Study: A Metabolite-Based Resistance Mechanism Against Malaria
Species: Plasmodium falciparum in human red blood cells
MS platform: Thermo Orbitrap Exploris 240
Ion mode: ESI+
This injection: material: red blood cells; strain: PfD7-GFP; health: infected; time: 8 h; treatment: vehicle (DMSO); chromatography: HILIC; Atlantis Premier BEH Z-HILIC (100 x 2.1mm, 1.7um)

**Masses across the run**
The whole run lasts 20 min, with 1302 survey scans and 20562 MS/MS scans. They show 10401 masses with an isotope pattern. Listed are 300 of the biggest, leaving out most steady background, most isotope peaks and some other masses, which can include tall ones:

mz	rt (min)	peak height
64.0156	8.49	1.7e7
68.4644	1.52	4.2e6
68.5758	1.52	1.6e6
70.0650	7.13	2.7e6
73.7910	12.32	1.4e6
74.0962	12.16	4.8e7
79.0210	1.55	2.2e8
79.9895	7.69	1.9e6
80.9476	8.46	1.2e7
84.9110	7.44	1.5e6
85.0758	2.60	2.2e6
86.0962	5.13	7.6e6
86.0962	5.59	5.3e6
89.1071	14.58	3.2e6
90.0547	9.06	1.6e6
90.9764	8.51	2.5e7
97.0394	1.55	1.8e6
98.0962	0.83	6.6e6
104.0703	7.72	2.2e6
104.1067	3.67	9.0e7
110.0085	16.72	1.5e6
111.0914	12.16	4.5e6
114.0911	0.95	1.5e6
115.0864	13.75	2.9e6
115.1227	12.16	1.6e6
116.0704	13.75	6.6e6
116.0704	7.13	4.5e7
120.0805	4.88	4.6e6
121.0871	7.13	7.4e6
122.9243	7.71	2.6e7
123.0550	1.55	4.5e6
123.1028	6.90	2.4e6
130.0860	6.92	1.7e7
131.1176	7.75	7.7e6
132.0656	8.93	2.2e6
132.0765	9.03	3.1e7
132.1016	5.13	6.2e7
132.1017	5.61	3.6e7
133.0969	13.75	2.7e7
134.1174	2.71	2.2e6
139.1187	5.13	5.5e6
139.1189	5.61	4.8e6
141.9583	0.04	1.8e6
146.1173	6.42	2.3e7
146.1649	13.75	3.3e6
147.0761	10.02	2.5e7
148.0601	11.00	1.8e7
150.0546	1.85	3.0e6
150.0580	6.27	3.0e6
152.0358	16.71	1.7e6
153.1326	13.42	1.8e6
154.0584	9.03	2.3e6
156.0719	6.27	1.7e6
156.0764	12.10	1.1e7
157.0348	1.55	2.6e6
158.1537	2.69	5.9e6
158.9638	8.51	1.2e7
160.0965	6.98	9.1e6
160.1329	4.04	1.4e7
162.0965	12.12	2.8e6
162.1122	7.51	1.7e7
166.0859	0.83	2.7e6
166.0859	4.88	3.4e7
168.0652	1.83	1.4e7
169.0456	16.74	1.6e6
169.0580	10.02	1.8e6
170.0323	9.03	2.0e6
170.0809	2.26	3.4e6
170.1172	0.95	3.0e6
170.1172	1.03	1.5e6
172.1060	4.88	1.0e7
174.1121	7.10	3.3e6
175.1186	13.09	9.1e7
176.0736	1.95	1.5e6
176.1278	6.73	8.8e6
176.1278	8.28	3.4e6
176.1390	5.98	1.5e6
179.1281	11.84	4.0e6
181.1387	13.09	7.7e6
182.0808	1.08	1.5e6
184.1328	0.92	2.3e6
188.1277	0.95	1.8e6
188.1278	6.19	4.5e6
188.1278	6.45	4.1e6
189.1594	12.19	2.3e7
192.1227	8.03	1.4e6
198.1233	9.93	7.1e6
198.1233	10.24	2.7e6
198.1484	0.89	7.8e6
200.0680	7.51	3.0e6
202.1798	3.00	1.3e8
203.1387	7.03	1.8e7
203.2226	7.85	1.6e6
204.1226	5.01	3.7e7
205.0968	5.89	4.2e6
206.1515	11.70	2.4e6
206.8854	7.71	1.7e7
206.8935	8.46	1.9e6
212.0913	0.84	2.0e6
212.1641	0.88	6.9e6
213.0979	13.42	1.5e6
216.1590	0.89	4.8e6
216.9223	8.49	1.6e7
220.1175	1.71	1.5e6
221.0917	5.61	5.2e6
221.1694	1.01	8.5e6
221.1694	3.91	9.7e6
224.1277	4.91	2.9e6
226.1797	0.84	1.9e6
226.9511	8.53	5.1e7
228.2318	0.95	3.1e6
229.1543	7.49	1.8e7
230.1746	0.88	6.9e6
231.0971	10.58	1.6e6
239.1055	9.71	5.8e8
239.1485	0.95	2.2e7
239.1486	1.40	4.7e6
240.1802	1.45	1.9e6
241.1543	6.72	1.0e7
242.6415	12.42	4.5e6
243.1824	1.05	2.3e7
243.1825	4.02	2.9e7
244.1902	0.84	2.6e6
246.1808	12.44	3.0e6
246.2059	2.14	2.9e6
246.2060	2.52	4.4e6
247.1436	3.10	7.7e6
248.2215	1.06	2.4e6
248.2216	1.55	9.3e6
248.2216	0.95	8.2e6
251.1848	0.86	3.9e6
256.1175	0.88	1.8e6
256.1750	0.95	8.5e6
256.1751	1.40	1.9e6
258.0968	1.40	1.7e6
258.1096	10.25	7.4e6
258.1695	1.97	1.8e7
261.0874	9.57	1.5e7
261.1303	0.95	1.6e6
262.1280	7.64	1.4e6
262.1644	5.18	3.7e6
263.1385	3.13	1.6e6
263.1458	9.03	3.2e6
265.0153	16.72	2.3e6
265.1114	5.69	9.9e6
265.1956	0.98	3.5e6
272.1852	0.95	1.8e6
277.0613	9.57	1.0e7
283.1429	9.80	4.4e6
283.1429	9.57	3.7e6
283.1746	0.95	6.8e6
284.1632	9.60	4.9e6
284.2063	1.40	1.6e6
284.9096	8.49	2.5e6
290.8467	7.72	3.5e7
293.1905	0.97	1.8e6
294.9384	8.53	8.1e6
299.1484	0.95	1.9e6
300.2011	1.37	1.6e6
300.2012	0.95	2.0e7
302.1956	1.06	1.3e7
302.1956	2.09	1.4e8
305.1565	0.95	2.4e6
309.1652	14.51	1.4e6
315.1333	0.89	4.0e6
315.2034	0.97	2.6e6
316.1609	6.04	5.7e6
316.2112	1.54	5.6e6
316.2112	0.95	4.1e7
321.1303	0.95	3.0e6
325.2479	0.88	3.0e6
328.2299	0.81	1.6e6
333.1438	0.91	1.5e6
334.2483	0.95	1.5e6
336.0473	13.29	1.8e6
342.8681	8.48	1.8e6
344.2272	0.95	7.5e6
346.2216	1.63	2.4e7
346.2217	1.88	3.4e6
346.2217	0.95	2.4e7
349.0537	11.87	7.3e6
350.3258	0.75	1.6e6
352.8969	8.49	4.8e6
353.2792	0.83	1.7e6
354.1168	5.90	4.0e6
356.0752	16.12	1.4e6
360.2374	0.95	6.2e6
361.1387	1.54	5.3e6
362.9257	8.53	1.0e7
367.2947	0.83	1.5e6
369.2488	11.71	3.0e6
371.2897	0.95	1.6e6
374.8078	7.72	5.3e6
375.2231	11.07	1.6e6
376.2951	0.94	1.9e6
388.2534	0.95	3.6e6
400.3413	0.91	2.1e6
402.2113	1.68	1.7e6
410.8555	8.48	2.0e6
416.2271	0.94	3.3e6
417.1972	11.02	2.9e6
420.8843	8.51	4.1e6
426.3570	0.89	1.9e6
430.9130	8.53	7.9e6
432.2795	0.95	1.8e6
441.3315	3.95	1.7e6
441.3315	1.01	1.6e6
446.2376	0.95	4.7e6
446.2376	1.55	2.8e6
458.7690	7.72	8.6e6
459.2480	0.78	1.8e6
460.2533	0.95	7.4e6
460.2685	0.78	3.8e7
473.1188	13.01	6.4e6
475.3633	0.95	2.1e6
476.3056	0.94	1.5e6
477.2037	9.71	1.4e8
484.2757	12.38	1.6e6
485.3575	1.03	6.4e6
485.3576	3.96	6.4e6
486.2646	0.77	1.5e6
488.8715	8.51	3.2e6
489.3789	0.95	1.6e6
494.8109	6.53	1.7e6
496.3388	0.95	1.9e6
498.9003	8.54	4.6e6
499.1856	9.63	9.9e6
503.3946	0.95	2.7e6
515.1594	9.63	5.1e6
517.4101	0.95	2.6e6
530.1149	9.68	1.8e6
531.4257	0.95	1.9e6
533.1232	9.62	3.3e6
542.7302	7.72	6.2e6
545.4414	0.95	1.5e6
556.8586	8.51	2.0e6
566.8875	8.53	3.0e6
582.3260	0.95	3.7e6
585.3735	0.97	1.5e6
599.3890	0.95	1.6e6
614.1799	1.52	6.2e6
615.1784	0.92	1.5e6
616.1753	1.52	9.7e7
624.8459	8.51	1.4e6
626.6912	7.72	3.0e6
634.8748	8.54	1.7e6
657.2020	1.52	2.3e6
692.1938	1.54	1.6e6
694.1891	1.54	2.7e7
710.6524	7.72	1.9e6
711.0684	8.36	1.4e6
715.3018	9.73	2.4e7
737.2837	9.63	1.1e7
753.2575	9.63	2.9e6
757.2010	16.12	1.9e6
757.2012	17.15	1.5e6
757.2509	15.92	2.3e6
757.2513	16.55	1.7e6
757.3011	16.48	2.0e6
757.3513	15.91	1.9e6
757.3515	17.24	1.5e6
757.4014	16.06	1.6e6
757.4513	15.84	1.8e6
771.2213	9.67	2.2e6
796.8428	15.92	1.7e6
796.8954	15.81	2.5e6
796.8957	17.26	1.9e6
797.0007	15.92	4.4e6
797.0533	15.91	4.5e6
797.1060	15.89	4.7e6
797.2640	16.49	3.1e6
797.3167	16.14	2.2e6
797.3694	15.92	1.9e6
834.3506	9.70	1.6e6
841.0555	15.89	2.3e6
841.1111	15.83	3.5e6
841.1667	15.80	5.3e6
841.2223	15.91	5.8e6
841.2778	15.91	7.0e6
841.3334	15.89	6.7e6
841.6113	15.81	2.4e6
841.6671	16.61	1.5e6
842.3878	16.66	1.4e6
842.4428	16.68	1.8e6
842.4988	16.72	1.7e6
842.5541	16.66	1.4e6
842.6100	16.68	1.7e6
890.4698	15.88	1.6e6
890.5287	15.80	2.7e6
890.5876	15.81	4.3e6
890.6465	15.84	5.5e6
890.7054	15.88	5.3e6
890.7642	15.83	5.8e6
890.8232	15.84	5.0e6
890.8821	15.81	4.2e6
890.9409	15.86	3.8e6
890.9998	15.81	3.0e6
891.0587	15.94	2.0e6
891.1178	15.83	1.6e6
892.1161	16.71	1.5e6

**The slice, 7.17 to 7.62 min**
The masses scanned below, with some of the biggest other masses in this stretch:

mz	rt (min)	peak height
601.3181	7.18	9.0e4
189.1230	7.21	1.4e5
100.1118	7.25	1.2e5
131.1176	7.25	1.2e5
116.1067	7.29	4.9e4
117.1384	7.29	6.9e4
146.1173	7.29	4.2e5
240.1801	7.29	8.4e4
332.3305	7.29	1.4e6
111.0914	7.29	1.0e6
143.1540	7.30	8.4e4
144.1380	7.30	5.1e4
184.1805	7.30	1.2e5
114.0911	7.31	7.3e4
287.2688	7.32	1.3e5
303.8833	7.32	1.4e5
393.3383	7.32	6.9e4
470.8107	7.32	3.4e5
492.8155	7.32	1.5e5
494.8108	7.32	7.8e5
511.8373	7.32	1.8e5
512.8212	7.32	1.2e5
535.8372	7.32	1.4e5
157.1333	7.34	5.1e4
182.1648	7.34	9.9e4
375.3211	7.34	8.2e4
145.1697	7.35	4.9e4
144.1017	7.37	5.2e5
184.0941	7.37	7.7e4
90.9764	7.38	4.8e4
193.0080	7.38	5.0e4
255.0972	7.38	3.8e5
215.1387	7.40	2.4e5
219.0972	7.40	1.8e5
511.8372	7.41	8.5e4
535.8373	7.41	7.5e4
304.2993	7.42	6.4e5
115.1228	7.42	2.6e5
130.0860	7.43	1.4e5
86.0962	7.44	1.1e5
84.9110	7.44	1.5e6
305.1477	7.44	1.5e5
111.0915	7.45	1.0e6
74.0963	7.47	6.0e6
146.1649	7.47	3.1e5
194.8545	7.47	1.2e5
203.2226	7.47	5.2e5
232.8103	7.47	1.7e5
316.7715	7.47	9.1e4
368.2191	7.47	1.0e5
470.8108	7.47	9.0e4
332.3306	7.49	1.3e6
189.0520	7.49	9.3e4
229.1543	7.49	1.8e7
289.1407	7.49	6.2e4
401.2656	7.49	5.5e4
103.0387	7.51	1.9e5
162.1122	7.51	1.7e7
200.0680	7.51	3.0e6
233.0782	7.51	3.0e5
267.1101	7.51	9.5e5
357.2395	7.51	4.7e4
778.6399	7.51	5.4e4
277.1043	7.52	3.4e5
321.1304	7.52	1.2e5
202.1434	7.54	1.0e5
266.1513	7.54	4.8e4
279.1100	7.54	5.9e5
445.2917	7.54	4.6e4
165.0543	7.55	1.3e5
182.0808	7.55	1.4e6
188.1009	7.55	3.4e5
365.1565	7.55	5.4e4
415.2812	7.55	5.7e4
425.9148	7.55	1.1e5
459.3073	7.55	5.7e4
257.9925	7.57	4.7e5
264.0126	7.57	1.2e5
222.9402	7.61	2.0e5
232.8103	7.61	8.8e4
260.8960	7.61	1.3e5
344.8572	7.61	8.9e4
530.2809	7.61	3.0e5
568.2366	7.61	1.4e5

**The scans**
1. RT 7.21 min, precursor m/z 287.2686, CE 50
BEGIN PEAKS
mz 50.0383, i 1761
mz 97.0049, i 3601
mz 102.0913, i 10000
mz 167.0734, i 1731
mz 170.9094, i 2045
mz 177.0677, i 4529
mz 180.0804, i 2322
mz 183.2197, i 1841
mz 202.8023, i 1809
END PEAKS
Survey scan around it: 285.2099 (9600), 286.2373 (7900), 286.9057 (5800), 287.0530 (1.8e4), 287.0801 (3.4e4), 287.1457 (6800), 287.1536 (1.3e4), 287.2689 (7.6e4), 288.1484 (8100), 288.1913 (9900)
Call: Ion formula C16H35N2O2+; adduct and structure open. Much of the strong signal is not assigned to this ion. The spectrum may be mixed.

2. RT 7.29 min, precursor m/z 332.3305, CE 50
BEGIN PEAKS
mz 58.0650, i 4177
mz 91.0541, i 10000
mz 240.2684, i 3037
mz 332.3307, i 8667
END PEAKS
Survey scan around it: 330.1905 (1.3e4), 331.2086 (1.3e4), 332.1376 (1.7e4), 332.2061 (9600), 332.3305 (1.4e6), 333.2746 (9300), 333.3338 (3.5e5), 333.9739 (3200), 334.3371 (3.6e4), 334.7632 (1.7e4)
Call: Ion formula C23H42N+; adduct and structure open. Estimated probability 1.00.
Assigned peaks: 332.3307: C23H42N+ precursor; 240.2684: C16H34N+; 91.0541: C7H7+; 58.0650: C3H8N+

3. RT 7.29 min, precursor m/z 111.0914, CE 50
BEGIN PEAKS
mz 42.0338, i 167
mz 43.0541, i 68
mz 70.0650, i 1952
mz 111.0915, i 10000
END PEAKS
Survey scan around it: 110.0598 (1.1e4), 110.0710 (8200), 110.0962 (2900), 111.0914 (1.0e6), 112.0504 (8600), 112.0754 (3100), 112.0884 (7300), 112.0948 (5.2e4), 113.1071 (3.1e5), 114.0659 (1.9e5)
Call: Ion formula C6H11N2+; adduct and structure open. Estimated probability 0.99.
Assigned peaks: 111.0915: C6H11N2+ precursor; 70.0650: C4H8N+; 42.0338: C2H4N+

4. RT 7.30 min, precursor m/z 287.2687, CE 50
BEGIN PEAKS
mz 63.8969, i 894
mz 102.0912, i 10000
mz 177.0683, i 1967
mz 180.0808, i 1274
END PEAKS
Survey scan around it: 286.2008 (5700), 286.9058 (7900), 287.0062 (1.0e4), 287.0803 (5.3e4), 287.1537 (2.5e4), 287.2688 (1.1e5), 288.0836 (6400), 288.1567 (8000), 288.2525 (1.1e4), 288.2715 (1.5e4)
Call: Ion formula C16H35N2O2+; adduct and structure open. Estimated probability 0.99.
Assigned peaks: 102.0912: C5H12NO+

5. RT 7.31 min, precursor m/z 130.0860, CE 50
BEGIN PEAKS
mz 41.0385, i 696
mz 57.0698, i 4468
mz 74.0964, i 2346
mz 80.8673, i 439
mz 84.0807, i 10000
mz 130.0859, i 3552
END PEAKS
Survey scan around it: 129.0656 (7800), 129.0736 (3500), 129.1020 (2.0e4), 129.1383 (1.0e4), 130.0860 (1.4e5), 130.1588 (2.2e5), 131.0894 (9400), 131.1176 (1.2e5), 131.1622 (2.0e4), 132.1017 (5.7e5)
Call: Likely formula C6H11NO2 ([M+H]+, ion C6H12NO2+). Estimated probability 0.96.
Assigned peaks: 130.0859: C6H12NO2+ precursor; 84.0807: C5H10N+; 74.0964: C4H12N+; 57.0698: C4H9+; 41.0385: C3H5+
Ranked candidates for C6H11NO2 [M+H]+: Pipecolic acid, O=C(O)C1CCCCN1 (0.21); 2-imino-4-methylpentanoic acid, CC(C)CC(=N)C(=O)O (0.03); not listed (0.76)

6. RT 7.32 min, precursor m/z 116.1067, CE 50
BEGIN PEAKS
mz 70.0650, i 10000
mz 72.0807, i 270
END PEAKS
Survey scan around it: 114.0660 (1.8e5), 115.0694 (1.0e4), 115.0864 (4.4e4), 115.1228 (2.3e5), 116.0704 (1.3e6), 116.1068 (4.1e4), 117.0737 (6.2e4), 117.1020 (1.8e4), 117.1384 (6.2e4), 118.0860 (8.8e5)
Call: Ion formula C6H14NO+; adduct and structure open. Estimated probability 0.99.
Assigned peaks: 70.0650: C4H8N+

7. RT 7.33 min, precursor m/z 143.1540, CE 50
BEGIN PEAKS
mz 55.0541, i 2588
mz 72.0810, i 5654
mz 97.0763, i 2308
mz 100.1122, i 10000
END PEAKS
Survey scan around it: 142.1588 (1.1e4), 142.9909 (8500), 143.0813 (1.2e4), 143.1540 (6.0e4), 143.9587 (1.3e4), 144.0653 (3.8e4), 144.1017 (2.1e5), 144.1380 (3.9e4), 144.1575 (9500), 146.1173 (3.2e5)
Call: Ion formula C8H19N2+; adduct and structure open. Estimated probability 1.00.
Assigned peaks: 100.1122: C6H14N+; 72.0810: C4H10N+; 55.0541: C4H7+

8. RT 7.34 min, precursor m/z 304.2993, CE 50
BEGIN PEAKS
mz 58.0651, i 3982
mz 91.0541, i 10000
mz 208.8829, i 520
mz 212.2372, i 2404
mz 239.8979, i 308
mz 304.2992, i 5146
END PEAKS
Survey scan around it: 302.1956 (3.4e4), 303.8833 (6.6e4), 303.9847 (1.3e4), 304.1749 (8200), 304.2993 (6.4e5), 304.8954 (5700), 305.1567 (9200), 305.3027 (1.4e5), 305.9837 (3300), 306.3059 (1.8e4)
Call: Ion formula C21H38N+; adduct and structure open. Estimated probability 1.00.
Assigned peaks: 304.2992: C21H38N+ precursor; 212.2372: C14H30N+; 91.0541: C7H7+; 58.0651: C3H8N+

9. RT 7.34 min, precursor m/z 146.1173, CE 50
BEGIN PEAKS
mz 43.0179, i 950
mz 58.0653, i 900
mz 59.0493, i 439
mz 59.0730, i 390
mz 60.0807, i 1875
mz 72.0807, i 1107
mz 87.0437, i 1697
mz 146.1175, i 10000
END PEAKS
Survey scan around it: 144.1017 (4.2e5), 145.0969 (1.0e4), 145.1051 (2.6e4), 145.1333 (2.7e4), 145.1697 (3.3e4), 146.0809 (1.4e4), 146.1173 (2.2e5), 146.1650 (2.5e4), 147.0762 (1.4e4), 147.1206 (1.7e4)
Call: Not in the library, but it fragments like Valine betaine (CC(C)C(C(=O)[O-])[N+](C)(C)C) offset by -14.0157 = -CH2. So [M+H]+ of C7H15NO2. Suggests one CH2 fewer (demethylated form or lower homolog). The formula is firmer than the structure.
Assigned peaks: 146.1175: C7H16NO2+ precursor; 87.0437: C4H7O2+; 72.0807: C4H10N+; 60.0807: C3H10N+; 59.0493: C3H7O+; 58.0653: C3H8N+; 43.0179: C2H3O+

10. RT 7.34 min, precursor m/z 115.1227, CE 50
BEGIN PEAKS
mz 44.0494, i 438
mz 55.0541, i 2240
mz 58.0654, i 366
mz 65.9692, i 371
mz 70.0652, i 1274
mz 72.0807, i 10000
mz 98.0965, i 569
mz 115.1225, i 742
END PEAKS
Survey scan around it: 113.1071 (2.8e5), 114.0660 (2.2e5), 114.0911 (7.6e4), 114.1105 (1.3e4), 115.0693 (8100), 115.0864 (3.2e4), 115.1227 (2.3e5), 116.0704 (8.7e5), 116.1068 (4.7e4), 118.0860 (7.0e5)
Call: Likely formula C6H14N2 ([M+H]+, ion C6H15N2+). Estimated probability 0.74.
Assigned peaks: 115.1225: C6H15N2+ precursor; 98.0965: C6H12N+; 72.0807: C4H10N+; 70.0652: C4H8N+; 55.0541: C4H7+; 44.0494: C2H6N+
Ranked candidates for C6H14N2 [M+H]+: 2,4,5-trimethylimidazolidine, CC1NC(C)C(C)N1 (0.05); 2-methyl-1,3-diazepane, CC1NCCCCN1 (0.04); N'-ethenylbutane-1,4-diamine, C=CNCCCCN (0.04); 2-(aziridin-1-yl)-2-methylpropan-1-amine, CC(C)(CN)N1CC1 (0.03); not listed (0.84)

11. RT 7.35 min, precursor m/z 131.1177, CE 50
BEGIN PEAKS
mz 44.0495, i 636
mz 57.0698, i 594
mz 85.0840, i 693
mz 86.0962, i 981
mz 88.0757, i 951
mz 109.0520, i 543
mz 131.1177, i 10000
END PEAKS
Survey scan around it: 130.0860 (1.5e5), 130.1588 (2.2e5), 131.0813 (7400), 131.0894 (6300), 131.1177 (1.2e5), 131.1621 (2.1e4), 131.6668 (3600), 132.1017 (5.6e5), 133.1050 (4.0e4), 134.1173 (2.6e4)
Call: Ion formula C6H15N2O+; adduct and structure open. Estimated probability 0.96.
Assigned peaks: 131.1177: C6H15N2O+ precursor; 88.0757: C4H10NO+; 86.0962: C5H12N+; 57.0698: C4H9+; 44.0495: C2H6N+
Ranked candidates for C6H14N2O [M+H]+: isoleucinamide, CCC(C)C(N)C(N)=O (0.11); CC(C)CC(N)C(N)=O (0.05); N-[(butan-2-ylamino)methyl]formamide, CCC(C)NCNC=O (0.03); not listed (0.81)

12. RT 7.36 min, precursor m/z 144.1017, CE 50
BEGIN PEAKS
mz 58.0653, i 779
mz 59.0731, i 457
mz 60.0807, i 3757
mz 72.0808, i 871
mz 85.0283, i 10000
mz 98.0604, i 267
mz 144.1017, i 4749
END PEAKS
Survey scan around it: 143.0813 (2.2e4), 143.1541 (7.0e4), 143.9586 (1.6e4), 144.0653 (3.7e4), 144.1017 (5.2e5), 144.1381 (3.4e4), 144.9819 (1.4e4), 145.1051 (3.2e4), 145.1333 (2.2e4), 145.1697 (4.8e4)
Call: Ion formula C7H14NO2+; adduct and structure open. Estimated probability 1.00.
Assigned peaks: 144.1017: C7H14NO2+ precursor; 85.0283: C4H5O2+; 72.0808: C4H10N+; 60.0807: C3H10N+; 58.0653: C3H8N+

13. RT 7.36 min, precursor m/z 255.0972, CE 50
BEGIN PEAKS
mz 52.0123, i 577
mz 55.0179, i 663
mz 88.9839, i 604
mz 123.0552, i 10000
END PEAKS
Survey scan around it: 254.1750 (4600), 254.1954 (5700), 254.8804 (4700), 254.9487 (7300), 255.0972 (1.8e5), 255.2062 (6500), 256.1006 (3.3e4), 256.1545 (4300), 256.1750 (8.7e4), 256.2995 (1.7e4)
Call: Ion formula C11H15N2O5+; adduct and structure open. Estimated probability 0.95.
Assigned peaks: 123.0552: C6H7N2O+; 55.0179: C3H3O+

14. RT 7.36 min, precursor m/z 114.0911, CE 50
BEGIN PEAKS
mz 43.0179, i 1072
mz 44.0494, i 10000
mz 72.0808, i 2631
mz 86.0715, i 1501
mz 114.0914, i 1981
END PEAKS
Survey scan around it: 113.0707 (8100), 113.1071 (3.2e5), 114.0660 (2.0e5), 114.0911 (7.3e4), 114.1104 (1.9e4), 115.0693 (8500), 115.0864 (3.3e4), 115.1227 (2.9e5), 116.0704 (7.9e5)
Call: Ion formula C6H12NO+; adduct and structure open. Estimated probability 0.97.
Assigned peaks: 114.0914: C6H12NO+ precursor; 72.0808: C4H10N+; 44.0494: C2H6N+; 43.0179: C2H3O+

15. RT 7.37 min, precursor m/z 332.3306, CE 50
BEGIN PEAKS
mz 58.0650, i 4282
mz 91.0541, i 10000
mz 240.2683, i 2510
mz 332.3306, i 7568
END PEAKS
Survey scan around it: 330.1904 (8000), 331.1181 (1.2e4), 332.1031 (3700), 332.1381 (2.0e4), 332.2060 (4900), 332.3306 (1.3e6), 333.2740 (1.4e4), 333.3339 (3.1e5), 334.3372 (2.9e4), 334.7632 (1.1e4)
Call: Ion formula C23H42N+; adduct and structure open. Estimated probability 1.00.
Assigned peaks: 332.3306: C23H42N+ precursor; 240.2683: C16H34N+; 91.0541: C7H7+; 58.0650: C3H8N+

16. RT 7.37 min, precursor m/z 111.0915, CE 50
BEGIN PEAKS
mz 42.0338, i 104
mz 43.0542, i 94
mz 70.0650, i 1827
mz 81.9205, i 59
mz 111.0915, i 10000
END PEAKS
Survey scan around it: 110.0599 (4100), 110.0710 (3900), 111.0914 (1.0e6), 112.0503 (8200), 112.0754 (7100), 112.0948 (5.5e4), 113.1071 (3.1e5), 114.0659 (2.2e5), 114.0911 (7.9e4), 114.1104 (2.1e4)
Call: Ion formula C6H11N2+; adduct and structure open. Estimated probability 0.99.
Assigned peaks: 111.0915: C6H11N2+ precursor; 70.0650: C4H8N+; 43.0542: C3H7+; 42.0338: C2H4N+

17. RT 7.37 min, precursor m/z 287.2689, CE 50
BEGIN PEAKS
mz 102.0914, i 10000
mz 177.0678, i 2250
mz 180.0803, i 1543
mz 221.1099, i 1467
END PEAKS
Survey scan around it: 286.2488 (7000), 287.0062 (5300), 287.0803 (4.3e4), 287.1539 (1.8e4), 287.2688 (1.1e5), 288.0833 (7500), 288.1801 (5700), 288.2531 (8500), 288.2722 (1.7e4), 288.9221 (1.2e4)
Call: Ion formula C16H35N2O2+; adduct and structure open. Estimated probability 0.99.
Assigned peaks: 102.0914: C5H12NO+

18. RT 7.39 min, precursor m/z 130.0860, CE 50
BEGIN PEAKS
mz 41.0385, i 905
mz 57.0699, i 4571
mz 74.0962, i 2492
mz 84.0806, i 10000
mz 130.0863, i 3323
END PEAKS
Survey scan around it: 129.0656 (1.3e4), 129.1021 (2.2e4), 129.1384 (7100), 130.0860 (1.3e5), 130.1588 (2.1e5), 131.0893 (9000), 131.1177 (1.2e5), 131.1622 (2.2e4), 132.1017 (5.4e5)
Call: Likely formula C6H11NO2 ([M+H]+, ion C6H12NO2+). Estimated probability 0.96.
Assigned peaks: 130.0863: C6H12NO2+ precursor; 84.0806: C5H10N+; 74.0962: C4H12N+; 57.0699: C4H9+; 41.0385: C3H5+
Ranked candidates for C6H11NO2 [M+H]+: Pipecolic acid, O=C(O)C1CCCCN1 (0.21); 2-imino-4-methylpentanoic acid, CC(C)CC(=N)C(=O)O (0.03); not listed (0.76)

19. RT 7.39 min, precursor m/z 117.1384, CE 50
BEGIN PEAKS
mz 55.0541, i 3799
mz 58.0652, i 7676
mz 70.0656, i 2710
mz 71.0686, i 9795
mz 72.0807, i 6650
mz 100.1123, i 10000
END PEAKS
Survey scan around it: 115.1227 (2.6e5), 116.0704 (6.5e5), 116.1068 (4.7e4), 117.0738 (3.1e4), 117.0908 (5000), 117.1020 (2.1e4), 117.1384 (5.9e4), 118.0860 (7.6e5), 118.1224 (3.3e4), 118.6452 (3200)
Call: Likely formula C6H16N2 ([M+H]+, ion C6H17N2+). Estimated probability 0.91.
Assigned peaks: 100.1123: C6H14N+; 72.0807: C4H10N+; 58.0652: C3H8N+; 55.0541: C4H7+

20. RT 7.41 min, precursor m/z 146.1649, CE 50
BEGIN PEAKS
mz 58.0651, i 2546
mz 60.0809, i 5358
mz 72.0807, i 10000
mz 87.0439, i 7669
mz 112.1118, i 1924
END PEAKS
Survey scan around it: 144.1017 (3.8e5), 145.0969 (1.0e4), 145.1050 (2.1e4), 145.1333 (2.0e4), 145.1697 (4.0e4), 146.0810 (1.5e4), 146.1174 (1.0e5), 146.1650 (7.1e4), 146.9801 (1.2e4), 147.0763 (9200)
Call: Likely formula C7H19N3 ([M+H]+, ion C7H20N3+). Estimated probability 1.00. Likely class: Organonitrogen compounds.
Assigned peaks: 72.0807: C4H10N+; 60.0809: C3H10N+; 58.0651: C3H8N+
Ranked candidates for C7H19N3 [M+H]+: spermidine, NCCCCNCCCN (0.38); 1-N-(3-aminopropyl)butane-1,3-diamine, CC(N)CCNCCCN (0.03); N,N-Bis(3-aminopropyl)methylamine, CN(CCCN)CCCN (0.03); not listed (0.56)

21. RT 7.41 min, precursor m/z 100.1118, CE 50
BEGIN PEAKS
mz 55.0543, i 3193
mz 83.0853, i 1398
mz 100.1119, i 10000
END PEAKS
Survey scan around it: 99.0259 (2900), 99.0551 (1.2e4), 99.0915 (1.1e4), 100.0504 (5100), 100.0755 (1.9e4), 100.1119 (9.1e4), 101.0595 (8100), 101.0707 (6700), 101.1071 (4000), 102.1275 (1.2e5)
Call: Ion formula C6H14N+; adduct and structure open. Estimated probability 1.00.
Assigned peaks: 100.1119: C6H14N+ precursor; 83.0853: C6H11+; 55.0543: C4H7+

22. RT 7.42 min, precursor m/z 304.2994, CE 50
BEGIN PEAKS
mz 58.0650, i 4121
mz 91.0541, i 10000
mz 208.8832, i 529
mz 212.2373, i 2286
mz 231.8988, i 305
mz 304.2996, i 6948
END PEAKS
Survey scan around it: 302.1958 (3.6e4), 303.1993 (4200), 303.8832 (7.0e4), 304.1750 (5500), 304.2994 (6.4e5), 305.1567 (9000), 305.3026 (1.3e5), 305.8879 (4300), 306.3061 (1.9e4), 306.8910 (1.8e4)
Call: Ion formula C21H38N+; adduct and structure open. Estimated probability 1.00.
Assigned peaks: 304.2996: C21H38N+ precursor; 212.2373: C14H30N+; 91.0541: C7H7+; 58.0650: C3H8N+

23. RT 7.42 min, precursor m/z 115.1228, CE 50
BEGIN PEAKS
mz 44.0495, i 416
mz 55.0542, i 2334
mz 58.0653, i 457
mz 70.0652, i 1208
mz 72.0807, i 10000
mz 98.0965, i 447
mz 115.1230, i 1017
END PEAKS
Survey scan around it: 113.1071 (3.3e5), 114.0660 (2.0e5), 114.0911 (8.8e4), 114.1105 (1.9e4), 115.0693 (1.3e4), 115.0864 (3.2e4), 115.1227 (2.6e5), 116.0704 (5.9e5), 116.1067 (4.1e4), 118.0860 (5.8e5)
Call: Likely formula C6H14N2 ([M+H]+, ion C6H15N2+). Estimated probability 0.74.
Assigned peaks: 115.1230: C6H15N2+ precursor; 98.0965: C6H12N+; 72.0807: C4H10N+; 70.0652: C4H8N+; 58.0653: C3H8N+; 55.0542: C4H7+; 44.0495: C2H6N+
Ranked candidates for C6H14N2 [M+H]+: 2,4,5-trimethylimidazolidine, CC1NC(C)C(C)N1 (0.05); 2-methyl-1,3-diazepane, CC1NCCCCN1 (0.04); N'-ethenylbutane-1,4-diamine, C=CNCCCCN (0.04); 2-(aziridin-1-yl)-2-methylpropan-1-amine, CC(C)(CN)N1CC1 (0.03); not listed (0.84)

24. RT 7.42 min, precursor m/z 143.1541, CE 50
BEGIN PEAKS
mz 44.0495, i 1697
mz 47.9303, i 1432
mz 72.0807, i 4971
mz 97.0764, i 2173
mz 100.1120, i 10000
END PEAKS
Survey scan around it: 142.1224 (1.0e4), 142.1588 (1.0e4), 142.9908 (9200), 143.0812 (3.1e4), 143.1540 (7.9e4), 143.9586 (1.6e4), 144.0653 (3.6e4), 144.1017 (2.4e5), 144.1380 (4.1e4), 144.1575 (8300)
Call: Ion formula C8H19N2+; adduct and structure open. Estimated probability 0.98.
Assigned peaks: 100.1120: C6H14N+; 72.0807: C4H10N+; 44.0495: C2H6N+

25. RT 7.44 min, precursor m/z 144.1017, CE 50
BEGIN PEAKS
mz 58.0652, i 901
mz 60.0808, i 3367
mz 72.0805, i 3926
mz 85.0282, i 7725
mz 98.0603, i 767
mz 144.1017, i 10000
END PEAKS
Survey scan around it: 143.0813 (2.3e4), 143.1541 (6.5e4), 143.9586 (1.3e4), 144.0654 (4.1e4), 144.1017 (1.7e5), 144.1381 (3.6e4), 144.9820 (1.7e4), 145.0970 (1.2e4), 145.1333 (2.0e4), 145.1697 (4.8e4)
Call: Ion formula C7H14NO2+; adduct and structure open. Estimated probability 1.00.
Assigned peaks: 144.1017: C7H14NO2+ precursor; 98.0603: C5H8NO+; 85.0282: C4H5O2+; 72.0805: C4H10N+; 60.0808: C3H10N+; 58.0652: C3H8N+

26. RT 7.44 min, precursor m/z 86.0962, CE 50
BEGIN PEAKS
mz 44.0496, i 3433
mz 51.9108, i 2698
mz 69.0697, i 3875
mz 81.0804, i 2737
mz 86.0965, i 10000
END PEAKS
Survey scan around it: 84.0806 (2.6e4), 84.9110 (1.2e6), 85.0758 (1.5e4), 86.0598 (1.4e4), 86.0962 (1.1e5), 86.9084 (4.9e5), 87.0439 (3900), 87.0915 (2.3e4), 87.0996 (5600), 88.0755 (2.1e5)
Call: Ion formula C5H12N+; adduct and structure open. Possibly formed in the source. Estimated probability 1.00.
Assigned peaks: 86.0965: C5H12N+ precursor; 69.0697: C5H9+; 44.0496: C2H6N+

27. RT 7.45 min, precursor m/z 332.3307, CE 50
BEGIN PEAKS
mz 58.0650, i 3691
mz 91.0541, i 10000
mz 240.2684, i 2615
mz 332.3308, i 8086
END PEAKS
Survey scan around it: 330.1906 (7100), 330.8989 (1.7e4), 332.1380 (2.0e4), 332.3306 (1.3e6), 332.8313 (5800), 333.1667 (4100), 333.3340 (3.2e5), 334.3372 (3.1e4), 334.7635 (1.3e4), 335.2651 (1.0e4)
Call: Ion formula C23H42N+; adduct and structure open. Estimated probability 1.00.
Assigned peaks: 332.3308: C23H42N+ precursor; 240.2684: C16H34N+; 91.0541: C7H7+; 58.0650: C3H8N+

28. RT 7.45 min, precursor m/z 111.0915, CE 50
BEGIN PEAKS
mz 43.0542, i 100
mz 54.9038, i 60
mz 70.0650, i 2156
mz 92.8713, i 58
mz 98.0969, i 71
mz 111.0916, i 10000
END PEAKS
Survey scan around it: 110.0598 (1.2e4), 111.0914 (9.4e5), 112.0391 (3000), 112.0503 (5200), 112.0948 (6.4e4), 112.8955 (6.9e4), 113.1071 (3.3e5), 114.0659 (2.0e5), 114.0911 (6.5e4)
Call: Ion formula C6H11N2+; adduct and structure open. Estimated probability 0.99.
Assigned peaks: 111.0916: C6H11N2+ precursor; 70.0650: C4H8N+; 43.0542: C3H7+

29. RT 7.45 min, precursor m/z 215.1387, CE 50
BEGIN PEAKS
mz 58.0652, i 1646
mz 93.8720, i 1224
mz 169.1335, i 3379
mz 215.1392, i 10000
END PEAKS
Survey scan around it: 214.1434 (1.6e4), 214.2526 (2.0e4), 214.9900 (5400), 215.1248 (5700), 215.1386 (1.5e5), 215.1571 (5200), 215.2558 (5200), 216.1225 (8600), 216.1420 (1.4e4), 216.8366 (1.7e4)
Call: Ion formula C10H19N2O3+; adduct and structure open. Estimated probability 0.94.
Assigned peaks: 215.1392: C10H19N2O3+ precursor; 169.1335: C9H17N2O+; 58.0652: C3H8N+

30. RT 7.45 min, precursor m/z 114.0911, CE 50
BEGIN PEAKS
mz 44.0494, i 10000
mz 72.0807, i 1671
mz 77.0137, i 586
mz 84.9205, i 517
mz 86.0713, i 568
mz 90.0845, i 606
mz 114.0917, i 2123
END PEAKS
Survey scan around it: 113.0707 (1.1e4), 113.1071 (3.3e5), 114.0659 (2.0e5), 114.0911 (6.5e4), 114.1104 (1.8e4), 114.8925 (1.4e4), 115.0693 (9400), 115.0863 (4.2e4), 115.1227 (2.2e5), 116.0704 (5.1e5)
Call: Ion formula C6H12NO+; adduct and structure open. Estimated probability 0.97.
Assigned peaks: 114.0917: C6H12NO+ precursor; 72.0807: C4H10N+; 44.0494: C2H6N+

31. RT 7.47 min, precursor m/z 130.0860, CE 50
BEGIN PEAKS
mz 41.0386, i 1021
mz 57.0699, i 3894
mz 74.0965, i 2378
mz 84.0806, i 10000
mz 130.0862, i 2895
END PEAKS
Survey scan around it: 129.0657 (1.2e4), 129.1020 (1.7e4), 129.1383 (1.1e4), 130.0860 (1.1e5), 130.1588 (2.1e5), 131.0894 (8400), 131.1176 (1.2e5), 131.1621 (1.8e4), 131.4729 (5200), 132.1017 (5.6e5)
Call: Likely formula C6H11NO2 ([M+H]+, ion C6H12NO2+). Estimated probability 0.96.
Assigned peaks: 130.0862: C6H12NO2+ precursor; 84.0806: C5H10N+; 74.0965: C4H12N+; 57.0699: C4H9+; 41.0386: C3H5+
Ranked candidates for C6H11NO2 [M+H]+: Pipecolic acid, O=C(O)C1CCCCN1 (0.21); 2-imino-4-methylpentanoic acid, CC(C)CC(=N)C(=O)O (0.03); not listed (0.76)

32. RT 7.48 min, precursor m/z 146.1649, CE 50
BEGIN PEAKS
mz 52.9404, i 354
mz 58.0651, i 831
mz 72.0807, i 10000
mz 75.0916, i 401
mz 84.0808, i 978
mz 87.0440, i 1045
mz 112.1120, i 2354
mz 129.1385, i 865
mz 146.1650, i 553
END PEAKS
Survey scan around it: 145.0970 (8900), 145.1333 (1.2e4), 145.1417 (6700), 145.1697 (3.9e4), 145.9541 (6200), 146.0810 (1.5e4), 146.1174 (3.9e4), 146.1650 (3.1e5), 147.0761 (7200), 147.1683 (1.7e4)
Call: [M+H]+, C7H19N3, NCCCCNCCCN, spermidine [level 2] Stereochemistry is not determined.
Assigned peaks: 146.1650: C7H20N3+ precursor; 129.1385: C7H17N2+; 75.0916: C3H11N2+; 72.0807: C4H10N+; 58.0651: C3H8N+

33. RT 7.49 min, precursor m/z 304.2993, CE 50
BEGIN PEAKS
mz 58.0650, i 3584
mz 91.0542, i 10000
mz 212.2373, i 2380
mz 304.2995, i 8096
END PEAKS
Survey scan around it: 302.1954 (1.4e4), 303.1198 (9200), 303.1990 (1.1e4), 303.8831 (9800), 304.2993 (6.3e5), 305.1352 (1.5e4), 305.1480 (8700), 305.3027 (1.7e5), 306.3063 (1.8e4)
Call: Benzododecinium, CCCCCCCCCCCC[N+](C)(C)Cc1ccccc1 or a close isomer (C21H38N, [M]+). Estimated probability 0.97. Likely class: Benzene and substituted derivatives.
Assigned peaks: 304.2995: C21H38N+ precursor; 212.2373: C14H30N+; 91.0542: C7H7+; 58.0650: C3H8N+

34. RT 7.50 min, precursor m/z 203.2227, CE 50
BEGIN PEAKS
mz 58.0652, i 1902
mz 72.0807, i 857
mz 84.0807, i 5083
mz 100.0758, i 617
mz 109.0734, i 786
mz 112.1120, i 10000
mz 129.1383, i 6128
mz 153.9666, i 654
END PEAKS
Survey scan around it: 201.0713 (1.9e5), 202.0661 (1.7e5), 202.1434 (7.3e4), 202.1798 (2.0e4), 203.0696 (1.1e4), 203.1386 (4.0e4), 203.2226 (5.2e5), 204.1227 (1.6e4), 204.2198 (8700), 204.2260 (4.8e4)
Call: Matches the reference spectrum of Spermine. Formula C10H26N4, ion [M+H]+, structure NCCCNCCCCNCCCN.
Assigned peaks: 129.1383: C7H17N2+; 84.0807: C5H10N+; 72.0807: C4H10N+; 58.0652: C3H8N+

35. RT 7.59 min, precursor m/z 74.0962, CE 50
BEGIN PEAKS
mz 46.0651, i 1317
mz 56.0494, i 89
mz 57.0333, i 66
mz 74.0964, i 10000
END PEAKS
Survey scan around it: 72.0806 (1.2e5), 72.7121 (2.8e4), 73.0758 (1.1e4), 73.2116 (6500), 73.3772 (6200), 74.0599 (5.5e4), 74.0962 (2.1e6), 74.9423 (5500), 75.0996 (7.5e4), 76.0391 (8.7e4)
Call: Ion formula C4H12N+; adduct and structure open. Estimated probability 1.00.
Assigned peaks: 74.0964: C4H12N+ precursor; 46.0651: C2H8N+

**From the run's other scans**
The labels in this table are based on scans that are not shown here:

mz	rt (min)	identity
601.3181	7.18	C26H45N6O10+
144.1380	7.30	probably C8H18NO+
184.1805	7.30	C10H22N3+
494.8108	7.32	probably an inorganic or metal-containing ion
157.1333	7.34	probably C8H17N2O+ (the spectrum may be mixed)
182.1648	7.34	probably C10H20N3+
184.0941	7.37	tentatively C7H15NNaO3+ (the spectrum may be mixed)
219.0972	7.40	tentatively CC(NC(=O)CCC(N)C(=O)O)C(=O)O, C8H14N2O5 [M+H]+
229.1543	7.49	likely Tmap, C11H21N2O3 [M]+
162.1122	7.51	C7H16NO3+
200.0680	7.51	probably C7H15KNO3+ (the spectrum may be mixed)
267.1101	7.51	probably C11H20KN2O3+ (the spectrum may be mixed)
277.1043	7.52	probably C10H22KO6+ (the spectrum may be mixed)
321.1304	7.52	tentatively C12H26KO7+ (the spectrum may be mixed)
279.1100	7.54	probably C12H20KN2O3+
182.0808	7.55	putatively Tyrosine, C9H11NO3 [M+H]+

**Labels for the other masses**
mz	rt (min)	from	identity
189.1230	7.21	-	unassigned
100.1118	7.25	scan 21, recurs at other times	C6H14N+ (perhaps background, or a peak's tail)
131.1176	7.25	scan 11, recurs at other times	C6H15N2O+ (perhaps background, or a peak's tail)
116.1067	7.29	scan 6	C6H14NO+
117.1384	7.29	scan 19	probably C6H16N2 [M+H]+
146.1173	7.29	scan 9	probably C7H15NO2 [M+H]+
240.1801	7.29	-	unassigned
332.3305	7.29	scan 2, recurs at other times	C23H42N+ (perhaps background, or a peak's tail)
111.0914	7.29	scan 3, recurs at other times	C6H11N2+ (perhaps background, or a peak's tail)
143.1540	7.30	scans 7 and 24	C8H19N2+
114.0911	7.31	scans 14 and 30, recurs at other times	C6H12NO+ (perhaps background, or a peak's tail)
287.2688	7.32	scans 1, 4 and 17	probably C16H35N2O2+ (the spectrum may be mixed)
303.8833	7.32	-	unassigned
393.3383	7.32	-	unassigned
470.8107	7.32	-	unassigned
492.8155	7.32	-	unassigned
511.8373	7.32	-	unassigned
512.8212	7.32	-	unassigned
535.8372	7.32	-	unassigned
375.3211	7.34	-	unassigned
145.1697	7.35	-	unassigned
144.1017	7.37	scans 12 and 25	C7H14NO2+
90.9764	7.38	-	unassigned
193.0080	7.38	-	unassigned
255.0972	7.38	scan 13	C11H15N2O5+
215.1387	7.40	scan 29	C10H19N2O3+
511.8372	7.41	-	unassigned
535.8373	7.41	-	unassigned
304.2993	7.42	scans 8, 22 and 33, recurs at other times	Benzododecinium or an isomer, C21H38N [M]+, usually a lab contaminant (perhaps background, or a peak's tail)
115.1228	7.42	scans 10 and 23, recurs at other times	probably C6H14N2 [M+H]+ (perhaps background, or a peak's tail)
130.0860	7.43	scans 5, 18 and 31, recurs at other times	probably C6H11NO2 [M+H]+ (perhaps background, or a peak's tail)
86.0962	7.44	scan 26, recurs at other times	C5H12N+ (perhaps background, or a peak's tail)
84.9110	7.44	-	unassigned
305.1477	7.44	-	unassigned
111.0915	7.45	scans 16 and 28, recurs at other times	C6H11N2+ (perhaps background, or a peak's tail)
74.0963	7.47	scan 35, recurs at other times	C4H12N+ (perhaps background, or a peak's tail)
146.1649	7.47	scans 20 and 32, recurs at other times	putatively spermidine, C7H19N3 [M+H]+ (perhaps background, or a peak's tail)
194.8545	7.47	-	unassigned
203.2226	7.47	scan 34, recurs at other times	putatively Spermine, C10H26N4 [M+H]+ (perhaps background, or a peak's tail)
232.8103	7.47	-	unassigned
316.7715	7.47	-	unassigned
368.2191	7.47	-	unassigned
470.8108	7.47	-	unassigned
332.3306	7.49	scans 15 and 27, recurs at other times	C23H42N+ (perhaps background, or a peak's tail)
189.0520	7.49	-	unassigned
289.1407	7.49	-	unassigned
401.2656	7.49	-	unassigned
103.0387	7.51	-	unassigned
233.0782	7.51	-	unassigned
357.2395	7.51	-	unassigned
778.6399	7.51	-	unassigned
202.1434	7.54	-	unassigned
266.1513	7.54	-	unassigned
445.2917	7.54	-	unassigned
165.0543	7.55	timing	probably [M+H-NH3]+ of the molecule that gives 182.0808 (putatively Tyrosine)
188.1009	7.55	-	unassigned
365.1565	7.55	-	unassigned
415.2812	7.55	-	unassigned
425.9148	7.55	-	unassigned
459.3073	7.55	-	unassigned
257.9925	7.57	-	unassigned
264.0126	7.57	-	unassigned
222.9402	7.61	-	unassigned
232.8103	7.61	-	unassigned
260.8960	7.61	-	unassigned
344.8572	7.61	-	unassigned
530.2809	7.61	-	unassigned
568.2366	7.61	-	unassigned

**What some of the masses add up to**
- At 7.55 min, 2 masses probably come from one molecule, putatively Tyrosine (C9H11NO3): 182.0808 [M+H]+ and 165.0543 [M+H-NH3]+.